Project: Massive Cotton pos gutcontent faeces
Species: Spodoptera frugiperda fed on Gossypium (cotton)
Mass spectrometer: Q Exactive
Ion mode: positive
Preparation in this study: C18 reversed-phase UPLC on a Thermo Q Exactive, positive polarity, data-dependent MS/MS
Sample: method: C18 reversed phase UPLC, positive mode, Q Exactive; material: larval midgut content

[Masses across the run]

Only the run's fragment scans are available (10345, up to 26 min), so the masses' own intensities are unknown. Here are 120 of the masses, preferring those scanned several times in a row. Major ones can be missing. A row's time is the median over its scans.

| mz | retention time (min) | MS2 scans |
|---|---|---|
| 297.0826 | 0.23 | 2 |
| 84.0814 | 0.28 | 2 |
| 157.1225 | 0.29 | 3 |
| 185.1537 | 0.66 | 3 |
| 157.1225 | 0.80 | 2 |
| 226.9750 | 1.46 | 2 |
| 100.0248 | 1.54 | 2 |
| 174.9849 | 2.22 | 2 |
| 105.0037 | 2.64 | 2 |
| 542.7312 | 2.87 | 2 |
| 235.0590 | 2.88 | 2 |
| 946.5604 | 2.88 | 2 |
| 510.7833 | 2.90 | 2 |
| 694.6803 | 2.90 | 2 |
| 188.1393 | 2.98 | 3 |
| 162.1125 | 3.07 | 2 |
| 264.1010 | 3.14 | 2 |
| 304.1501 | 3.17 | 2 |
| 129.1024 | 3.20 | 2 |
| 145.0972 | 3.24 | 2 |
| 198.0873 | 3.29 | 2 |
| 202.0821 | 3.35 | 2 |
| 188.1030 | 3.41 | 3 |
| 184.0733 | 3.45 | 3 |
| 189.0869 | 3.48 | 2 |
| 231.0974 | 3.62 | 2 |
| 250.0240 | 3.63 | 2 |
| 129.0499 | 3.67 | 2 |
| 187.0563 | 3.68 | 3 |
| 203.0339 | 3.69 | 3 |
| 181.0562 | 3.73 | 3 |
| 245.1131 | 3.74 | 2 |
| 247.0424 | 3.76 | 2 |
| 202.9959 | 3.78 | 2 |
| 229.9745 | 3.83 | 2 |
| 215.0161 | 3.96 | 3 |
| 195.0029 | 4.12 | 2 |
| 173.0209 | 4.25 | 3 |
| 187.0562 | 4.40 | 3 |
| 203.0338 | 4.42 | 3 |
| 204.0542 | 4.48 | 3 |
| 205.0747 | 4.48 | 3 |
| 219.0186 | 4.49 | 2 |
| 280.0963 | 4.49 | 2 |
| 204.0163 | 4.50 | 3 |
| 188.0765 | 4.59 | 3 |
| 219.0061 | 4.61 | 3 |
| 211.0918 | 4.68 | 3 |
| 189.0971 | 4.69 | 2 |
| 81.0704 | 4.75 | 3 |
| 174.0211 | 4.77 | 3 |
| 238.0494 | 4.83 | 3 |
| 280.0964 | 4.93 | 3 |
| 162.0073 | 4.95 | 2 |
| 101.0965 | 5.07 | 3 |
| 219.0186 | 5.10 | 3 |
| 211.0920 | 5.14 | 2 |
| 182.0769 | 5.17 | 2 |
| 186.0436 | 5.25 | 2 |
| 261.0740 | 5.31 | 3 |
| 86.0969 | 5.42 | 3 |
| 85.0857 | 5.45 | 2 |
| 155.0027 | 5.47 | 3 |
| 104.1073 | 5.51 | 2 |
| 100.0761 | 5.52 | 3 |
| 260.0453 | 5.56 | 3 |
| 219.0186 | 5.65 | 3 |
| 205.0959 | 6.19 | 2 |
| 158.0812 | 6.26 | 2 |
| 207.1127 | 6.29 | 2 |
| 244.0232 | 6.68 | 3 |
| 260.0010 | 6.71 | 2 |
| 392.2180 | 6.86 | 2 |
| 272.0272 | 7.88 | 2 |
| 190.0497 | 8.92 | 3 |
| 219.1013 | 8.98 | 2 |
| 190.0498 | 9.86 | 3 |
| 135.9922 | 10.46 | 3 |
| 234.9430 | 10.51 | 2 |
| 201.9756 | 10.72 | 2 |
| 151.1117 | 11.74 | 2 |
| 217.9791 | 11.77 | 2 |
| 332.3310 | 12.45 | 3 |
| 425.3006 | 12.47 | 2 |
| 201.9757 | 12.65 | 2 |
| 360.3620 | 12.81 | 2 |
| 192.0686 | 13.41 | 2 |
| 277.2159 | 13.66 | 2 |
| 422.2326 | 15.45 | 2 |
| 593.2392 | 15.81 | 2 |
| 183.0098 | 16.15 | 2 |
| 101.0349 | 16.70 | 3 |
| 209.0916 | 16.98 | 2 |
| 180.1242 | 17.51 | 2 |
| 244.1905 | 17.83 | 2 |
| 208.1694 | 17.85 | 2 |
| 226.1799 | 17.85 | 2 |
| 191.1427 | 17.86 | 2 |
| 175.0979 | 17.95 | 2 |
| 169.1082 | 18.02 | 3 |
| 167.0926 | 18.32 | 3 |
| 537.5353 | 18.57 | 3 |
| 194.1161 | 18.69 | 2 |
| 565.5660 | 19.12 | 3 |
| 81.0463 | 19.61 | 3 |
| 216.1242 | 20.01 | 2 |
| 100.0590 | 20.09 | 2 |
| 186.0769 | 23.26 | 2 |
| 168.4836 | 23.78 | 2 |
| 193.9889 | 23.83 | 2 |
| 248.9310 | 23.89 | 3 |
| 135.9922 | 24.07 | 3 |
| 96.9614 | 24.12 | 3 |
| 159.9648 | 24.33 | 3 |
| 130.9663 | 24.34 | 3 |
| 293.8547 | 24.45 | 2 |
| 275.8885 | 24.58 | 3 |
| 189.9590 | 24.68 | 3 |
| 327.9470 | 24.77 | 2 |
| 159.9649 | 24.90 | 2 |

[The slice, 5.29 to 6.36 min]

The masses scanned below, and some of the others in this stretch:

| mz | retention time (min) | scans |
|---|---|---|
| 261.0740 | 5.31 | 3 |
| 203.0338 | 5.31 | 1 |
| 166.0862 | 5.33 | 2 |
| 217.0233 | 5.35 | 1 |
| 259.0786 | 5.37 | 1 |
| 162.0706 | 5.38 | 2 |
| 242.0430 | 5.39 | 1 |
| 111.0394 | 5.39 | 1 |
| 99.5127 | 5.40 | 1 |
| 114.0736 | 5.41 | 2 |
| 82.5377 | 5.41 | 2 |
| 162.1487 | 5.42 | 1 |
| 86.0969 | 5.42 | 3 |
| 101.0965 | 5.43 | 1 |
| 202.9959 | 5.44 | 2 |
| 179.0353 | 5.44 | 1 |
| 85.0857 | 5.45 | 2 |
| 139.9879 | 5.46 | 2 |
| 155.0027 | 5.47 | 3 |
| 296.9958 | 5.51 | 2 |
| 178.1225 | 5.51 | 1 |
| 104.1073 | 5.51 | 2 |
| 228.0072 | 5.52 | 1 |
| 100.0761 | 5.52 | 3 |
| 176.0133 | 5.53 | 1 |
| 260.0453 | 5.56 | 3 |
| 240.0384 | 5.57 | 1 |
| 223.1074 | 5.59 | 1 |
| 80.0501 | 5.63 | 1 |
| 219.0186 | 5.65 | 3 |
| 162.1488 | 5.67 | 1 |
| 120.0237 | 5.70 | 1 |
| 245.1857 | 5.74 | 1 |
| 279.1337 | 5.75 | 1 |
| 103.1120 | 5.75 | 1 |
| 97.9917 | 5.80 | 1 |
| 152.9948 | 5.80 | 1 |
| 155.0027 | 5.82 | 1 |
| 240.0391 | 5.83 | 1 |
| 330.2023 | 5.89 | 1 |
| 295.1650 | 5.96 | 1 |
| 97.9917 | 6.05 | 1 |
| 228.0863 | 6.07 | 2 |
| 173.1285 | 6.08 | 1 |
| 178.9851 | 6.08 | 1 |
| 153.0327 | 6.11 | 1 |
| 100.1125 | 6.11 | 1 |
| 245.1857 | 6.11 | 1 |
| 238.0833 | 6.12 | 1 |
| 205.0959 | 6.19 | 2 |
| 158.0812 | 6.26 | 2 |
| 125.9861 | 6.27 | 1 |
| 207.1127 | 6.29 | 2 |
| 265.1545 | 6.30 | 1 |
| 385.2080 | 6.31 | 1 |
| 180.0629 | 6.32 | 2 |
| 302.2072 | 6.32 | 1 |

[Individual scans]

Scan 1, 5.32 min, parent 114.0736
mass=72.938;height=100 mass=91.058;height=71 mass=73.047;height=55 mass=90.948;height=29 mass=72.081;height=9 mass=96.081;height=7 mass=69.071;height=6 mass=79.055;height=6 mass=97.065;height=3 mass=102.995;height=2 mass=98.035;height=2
No formula scored well. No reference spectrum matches.

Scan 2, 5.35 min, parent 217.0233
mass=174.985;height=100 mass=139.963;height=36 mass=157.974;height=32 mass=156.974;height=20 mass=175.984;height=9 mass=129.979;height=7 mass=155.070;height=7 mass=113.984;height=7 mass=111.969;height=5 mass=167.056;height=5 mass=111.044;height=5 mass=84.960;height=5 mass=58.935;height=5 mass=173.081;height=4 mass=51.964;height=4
Reads as inorganic or metal-containing ion. Estimated probability 0.80.

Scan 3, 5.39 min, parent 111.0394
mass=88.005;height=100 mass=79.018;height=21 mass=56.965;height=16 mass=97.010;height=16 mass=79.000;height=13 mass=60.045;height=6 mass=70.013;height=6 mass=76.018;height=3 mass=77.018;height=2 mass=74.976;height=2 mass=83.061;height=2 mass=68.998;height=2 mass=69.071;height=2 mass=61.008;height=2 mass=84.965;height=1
Small ions: 60.045 C2H6NO+. No formula scored well. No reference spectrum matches.

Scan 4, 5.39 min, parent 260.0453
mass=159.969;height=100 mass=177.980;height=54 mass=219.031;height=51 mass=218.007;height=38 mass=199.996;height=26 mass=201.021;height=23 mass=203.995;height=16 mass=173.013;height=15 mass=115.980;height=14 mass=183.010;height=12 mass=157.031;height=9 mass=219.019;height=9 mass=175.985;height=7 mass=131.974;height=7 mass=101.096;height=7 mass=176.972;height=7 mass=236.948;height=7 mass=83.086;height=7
Likely iron adduct ion: FeC8H16N2O4+. Estimated probability 0.81.

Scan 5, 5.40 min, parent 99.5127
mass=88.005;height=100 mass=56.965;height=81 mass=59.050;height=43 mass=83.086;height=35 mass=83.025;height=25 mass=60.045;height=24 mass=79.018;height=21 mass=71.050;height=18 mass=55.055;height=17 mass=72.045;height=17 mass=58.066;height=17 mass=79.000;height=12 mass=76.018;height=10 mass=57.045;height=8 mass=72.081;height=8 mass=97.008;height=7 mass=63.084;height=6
No formula scored well. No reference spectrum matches.

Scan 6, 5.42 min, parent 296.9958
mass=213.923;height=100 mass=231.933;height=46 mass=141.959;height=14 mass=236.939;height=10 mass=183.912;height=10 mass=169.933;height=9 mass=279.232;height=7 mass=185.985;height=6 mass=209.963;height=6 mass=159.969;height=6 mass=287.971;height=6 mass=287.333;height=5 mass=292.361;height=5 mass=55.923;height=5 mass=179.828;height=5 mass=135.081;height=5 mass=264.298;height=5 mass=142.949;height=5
Reads as inorganic or metal-containing ion. Estimated probability 0.80.

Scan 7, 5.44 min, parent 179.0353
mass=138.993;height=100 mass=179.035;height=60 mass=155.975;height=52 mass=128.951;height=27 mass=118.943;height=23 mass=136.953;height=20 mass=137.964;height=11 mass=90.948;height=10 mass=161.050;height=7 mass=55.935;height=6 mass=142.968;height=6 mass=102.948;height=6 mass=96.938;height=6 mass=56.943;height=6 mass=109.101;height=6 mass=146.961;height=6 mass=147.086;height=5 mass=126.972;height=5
Reads as inorganic or metal-containing ion. Estimated probability 0.65.

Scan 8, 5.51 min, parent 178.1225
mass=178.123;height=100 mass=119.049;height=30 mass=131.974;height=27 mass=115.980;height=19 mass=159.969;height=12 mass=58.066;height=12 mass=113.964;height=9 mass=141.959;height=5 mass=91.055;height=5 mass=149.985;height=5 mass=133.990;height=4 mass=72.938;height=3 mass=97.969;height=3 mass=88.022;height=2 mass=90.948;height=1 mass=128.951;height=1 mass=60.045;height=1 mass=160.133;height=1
Ion formula C11H16NO+; adduct and structure open.

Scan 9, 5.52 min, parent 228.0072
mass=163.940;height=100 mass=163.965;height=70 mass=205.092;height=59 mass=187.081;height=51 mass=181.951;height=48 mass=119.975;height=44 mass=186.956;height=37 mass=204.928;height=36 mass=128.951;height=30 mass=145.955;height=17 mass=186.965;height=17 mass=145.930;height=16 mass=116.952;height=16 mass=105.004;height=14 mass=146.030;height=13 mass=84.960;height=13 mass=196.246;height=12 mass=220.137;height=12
Reads as inorganic or metal-containing ion. Estimated probability 0.80.

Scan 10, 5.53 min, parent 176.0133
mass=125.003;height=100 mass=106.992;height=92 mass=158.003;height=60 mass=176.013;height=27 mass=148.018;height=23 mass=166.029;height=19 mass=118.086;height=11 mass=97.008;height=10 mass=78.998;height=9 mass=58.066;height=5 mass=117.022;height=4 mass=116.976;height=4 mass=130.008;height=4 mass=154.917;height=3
Neutral losses: H2O to 158.003, CO to 148.018. No formula scored well. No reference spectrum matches.

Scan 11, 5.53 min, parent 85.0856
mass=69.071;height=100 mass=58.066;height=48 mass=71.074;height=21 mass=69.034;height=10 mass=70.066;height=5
No formula scored well. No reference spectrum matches.

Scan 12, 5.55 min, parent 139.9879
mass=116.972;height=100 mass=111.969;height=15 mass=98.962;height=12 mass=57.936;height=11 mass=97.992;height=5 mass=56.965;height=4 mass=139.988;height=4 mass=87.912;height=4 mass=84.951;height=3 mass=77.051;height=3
Reads as inorganic or metal-containing ion. Estimated probability 0.80.

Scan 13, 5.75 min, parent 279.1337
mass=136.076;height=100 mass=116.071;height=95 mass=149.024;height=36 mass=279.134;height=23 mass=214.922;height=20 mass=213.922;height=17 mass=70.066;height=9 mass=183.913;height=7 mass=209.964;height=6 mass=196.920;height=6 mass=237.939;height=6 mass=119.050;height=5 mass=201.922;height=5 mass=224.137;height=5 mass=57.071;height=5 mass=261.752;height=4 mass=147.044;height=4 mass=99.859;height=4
Likely formula C14H18N2O4 ([M+H]+, ion C14H19N2O4+). Estimated probability 0.94. Likely class: Carboxylic acids and derivatives.
Annotated peaks:
- 57.071 C4H9+
- 70.066 C4H8N+
- 116.071 C5H10NO2+
- 119.050 C8H7O+
- 136.076 C8H10NO+
- 147.044 C9H7O2+
- 149.024 C8H5O3+
- 279.134 C14H19N2O4+ (precursor)

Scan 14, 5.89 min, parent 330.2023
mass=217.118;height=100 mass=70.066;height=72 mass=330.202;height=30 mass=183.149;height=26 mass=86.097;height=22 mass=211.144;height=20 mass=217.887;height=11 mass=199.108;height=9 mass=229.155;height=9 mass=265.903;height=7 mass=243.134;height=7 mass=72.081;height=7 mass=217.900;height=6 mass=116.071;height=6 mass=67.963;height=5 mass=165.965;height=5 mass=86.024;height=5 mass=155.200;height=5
Likely formula C15H27N3O5 ([M+H]+, ion C15H28N3O5+). Estimated probability 0.97. Likely class: Carboxylic acids and derivatives.
Chance of each structure for C15H27N3O5 [M+H]+:
- Ile-Pro-Thr, CCC(C)C(N)C(=O)N1CCCC1C(=O)NC(C(=O)O)C(C)O (0.51)
- Leu-Pro-Thr, CC(C)CC(N)C(=O)N1CCCC1C(=O)NC(C(=O)O)C(C)O (0.12)
- other (0.37)
Annotated peaks:
- 70.066 C4H8N+
- 72.081 C4H10N+
- 86.024 C3H4NO2+
- 86.097 C5H12N+
- 116.071 C5H10NO2+
- 183.149 C10H19N2O+
- 199.108 C9H15N2O3+
- 211.144 C11H19N2O2+
- 217.118 C9H17N2O4+
- 229.155 C11H21N2O3+
- 243.134 C11H19N2O4+ (C4H9NO lost)
- 330.202 C15H28N3O5+ (precursor)

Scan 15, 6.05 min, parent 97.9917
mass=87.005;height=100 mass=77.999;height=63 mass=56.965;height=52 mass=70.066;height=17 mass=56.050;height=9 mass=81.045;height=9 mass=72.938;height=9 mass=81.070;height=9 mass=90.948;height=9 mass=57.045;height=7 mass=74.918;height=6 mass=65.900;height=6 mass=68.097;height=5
Likely magnesium adduct ion: MgC2H4NS+. Estimated probability 0.91.

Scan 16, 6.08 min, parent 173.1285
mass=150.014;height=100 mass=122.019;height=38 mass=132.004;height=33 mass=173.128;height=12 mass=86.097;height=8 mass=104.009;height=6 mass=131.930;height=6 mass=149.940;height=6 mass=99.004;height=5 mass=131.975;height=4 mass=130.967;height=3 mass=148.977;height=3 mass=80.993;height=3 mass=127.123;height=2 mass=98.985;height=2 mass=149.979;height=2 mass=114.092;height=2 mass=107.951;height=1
Likely formula C8H16N2O2 ([M+H]+, ion C8H17N2O2+). Much of the strong signal is not assigned to this ion.

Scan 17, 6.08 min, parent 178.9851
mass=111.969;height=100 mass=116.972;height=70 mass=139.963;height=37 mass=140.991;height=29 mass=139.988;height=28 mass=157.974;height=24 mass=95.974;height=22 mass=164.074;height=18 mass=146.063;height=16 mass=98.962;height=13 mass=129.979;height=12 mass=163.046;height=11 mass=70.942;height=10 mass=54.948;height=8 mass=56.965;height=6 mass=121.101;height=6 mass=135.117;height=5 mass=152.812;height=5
Reads as inorganic or metal-containing ion. Estimated probability 0.80.

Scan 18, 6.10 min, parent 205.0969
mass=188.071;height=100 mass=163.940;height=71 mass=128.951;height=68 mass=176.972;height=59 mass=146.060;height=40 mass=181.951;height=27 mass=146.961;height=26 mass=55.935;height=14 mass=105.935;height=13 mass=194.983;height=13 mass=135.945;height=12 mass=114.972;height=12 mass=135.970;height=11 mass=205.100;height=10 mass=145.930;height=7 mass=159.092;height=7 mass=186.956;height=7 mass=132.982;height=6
Likely formula C11H12N2O2 ([M+H]+, ion C11H13N2O2+). Much of the strong signal is not assigned to this ion.

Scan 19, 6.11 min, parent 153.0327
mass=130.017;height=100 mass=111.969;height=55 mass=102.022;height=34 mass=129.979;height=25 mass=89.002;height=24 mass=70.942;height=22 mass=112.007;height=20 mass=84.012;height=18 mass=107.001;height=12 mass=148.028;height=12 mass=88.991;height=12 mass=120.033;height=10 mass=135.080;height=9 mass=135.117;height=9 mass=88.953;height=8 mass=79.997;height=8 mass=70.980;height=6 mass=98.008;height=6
Likely magnesium adduct ion: MgC5H9N2S+. Estimated probability 0.63.

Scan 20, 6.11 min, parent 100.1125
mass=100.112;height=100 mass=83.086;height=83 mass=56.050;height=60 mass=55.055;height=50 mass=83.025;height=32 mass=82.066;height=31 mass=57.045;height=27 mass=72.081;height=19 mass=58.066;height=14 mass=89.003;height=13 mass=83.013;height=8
Likely formula C6H13N ([M+H]+, ion C6H14N+). Estimated probability 0.85. Likely class: Organonitrogen compounds.
Chance of each structure for C6H13N [M+H]+:
- Cyclohexylamine, NC1CCCCC1 (0.39)
- other (0.61)
Annotated peaks:
- 55.055 C4H7+ (C2H7N lost)
- 56.050 C3H6N+ (C3H8 lost)
- 58.066 C3H8N+ (C3H6 lost)
- 72.081 C4H10N+ (C2H4 lost)
- 83.086 C6H11+ (NH3 lost)
- 100.112 C6H14N+ (precursor)

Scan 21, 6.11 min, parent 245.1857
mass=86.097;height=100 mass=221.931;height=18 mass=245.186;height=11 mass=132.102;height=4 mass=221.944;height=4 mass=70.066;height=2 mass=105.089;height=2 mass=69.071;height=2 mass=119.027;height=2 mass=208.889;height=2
Likely formula C12H24N2O3 ([M+H]+, ion C12H25N2O3+). Estimated probability 0.98. Likely class: Carboxylic acids and derivatives.
Chance of each structure for C12H24N2O3 [M+H]+:
- Isoleucylisoleucine, CCC(C)C(N)C(=O)NC(C(=O)O)C(C)CC (0.06)
- Leucylleucine, CC(C)CC(N)C(=O)NC(CC(C)C)C(=O)O (0.05)
- H-Leu-Ile-OH, CCC(C)C(NC(=O)C(N)CC(C)C)C(=O)O (0.05)
- H-Ile-Leu-OH, CCC(C)C(N)C(=O)NC(CC(C)C)C(=O)O (0.04)
- other (0.80)
Annotated peaks:
- 86.097 C5H12N+
- 132.102 C6H14NO2+
- 245.186 C12H25N2O3+ (precursor)

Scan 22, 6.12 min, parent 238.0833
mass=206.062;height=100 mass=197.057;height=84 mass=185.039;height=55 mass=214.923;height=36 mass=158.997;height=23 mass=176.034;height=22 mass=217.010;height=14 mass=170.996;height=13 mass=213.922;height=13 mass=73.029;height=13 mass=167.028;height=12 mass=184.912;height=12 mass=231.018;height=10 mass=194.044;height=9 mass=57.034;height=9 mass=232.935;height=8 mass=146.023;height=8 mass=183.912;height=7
Small ions: 73.029 C3H5O2+, 57.034 C3H5O+. No formula scored well. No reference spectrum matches.

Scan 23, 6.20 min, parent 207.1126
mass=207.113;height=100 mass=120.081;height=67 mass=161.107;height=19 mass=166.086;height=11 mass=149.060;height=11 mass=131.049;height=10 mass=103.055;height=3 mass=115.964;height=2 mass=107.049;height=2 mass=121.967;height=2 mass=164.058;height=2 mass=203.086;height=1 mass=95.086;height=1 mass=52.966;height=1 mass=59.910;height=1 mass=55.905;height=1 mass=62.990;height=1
Likely formula C11H14N2O2 ([M+H]+, ion C11H15N2O2+). Estimated probability 0.99. Likely class: Carboxylic acids and derivatives.
Chance of each structure for C11H14N2O2 [M+H]+:
- CC(=N)NC(Cc1ccccc1)C(=O)O (in silico) (0.20)
- other (0.80)
Annotated peaks:
- 103.055 C8H7+
- 120.081 C8H10N+ (C3H5NO2 lost)
- 131.049 C9H7O+ (C2H8N2O lost)
- 149.060 C9H9O2+ (C2H6N2 lost)
- 161.107 C10H13N2+ (CH2O2 lost)
- 166.086 C9H12NO2+ (C2H3N lost)
- 207.113 C11H15N2O2+ (precursor)

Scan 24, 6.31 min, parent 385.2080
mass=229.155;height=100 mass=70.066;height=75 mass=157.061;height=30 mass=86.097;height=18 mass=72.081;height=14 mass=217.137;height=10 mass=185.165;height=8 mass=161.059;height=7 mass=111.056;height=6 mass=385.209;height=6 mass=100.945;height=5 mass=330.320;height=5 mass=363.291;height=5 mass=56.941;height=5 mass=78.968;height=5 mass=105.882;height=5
Likely formula C17H28N4O6 ([M+H]+, ion C17H29N4O6+). Estimated probability 0.93.
Annotated peaks:
- 70.066 C4H8N+
- 72.081 C4H10N+
- 86.097 C5H12N+
- 111.056 C5H7N2O+
- 157.061 C6H9N2O3+
- 161.059 C10H9O2+
- 185.165 C10H21N2O+
- 229.155 C11H21N2O3+
- 385.209 C17H29N4O6+ (precursor)

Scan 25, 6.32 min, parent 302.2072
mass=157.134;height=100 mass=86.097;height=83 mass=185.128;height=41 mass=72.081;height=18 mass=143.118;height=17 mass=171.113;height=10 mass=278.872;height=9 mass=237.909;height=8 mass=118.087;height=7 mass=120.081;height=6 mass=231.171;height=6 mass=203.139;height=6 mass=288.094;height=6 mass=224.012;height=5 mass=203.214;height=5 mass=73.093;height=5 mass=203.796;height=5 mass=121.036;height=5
Likely formula C14H27N3O4 ([M+H]+, ion C14H28N3O4+). Estimated probability 0.96.
Chance of each structure for C14H27N3O4 [M+H]+:
- Ala-Ile-Val, CCC(C)C(NC(=O)C(C)N)C(=O)NC(C(=O)O)C(C)C (0.55)
- Ala-Leu-Val, CC(C)CC(NC(=O)C(C)N)C(=O)NC(C(=O)O)C(C)C (0.06)
- other (0.39)
Annotated peaks:
- 72.081 C4H10N+
- 86.097 C5H12N+
- 118.087 C5H12NO2+
- 120.081 C8H10N+
- 143.118 C7H15N2O+
- 157.134 C8H17N2O+
- 171.113 C8H15N2O2+
- 185.128 C9H17N2O2+
- 231.171 C11H23N2O3+ (C3H5NO lost)

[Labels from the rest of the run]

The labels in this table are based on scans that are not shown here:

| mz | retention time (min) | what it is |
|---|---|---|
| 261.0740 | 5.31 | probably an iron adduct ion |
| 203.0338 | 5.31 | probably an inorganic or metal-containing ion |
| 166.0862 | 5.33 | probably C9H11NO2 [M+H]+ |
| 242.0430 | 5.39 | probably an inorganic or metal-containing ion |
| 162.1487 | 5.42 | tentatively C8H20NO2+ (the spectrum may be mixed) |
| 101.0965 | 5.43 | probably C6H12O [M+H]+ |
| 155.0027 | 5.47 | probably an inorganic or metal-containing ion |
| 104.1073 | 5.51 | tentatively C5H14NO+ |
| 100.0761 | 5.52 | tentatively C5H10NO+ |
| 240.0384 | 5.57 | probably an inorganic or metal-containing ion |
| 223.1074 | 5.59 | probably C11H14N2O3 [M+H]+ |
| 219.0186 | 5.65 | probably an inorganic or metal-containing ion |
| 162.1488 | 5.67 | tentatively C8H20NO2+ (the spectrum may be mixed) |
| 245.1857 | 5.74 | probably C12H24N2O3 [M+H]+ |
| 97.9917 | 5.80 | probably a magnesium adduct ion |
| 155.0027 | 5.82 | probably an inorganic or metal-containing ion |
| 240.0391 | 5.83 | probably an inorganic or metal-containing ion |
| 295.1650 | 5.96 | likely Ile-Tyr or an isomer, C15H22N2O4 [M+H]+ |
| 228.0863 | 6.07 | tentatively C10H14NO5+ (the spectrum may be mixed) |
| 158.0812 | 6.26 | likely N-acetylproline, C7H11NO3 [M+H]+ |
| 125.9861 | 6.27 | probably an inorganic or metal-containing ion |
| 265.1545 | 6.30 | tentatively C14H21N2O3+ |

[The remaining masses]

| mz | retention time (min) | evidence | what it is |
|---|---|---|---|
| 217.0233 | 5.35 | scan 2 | probably an inorganic or metal-containing ion |
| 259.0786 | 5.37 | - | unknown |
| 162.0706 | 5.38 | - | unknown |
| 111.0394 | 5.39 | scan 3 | unknown |
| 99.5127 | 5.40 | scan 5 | unknown |
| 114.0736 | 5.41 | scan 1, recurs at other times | unknown (perhaps background, or a peak's tail) |
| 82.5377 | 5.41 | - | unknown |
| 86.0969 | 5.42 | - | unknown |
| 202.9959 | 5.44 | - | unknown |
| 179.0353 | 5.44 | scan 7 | probably an inorganic or metal-containing ion |
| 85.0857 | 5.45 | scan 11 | unknown |
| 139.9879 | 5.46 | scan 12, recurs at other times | probably an inorganic or metal-containing ion (perhaps background, or a peak's tail) |
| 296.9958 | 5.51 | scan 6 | probably an inorganic or metal-containing ion |
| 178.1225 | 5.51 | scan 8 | probably C11H16NO+ |
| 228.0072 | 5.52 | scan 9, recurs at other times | probably an inorganic or metal-containing ion (perhaps background, or a peak's tail) |
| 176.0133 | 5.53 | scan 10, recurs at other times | unknown (perhaps background, or a peak's tail) |
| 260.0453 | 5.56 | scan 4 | probably an iron adduct ion |
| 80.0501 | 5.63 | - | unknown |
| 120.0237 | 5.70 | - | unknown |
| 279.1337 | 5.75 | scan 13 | probably C14H18N2O4 [M+H]+ |
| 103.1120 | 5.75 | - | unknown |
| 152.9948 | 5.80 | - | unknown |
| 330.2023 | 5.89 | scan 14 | probably C15H27N3O5 [M+H]+ |
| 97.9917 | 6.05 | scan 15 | probably a magnesium adduct ion |
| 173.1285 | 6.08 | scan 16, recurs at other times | probably C8H16N2O2 [M+H]+ (the spectrum may be mixed) (perhaps background, or a peak's tail) |
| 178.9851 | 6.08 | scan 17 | probably an inorganic or metal-containing ion |
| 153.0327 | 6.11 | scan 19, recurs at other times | probably a magnesium adduct ion (perhaps background, or a peak's tail) |
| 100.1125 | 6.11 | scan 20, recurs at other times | probably C6H13N [M+H]+ (perhaps background, or a peak's tail) |
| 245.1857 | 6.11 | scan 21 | probably C12H24N2O3 [M+H]+ |
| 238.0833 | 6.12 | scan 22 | unknown |
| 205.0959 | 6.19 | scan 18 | probably C11H12N2O2 [M+H]+ (the spectrum may be mixed) |
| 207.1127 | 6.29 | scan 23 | probably C11H14N2O2 [M+H]+ |
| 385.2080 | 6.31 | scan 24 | probably C17H28N4O6 [M+H]+ |
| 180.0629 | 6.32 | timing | probably [M+Na]+ of the molecule that gives 158.0812 (likely N-acetylproline) |
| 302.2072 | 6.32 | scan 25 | probably C14H27N3O4 [M+H]+ |

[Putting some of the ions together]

- At 6.26 min, 2 masses probably come from one molecule, likely N-acetylproline (C7H11NO3): 158.0812 [M+H]+ and 180.0629 [M+Na]+.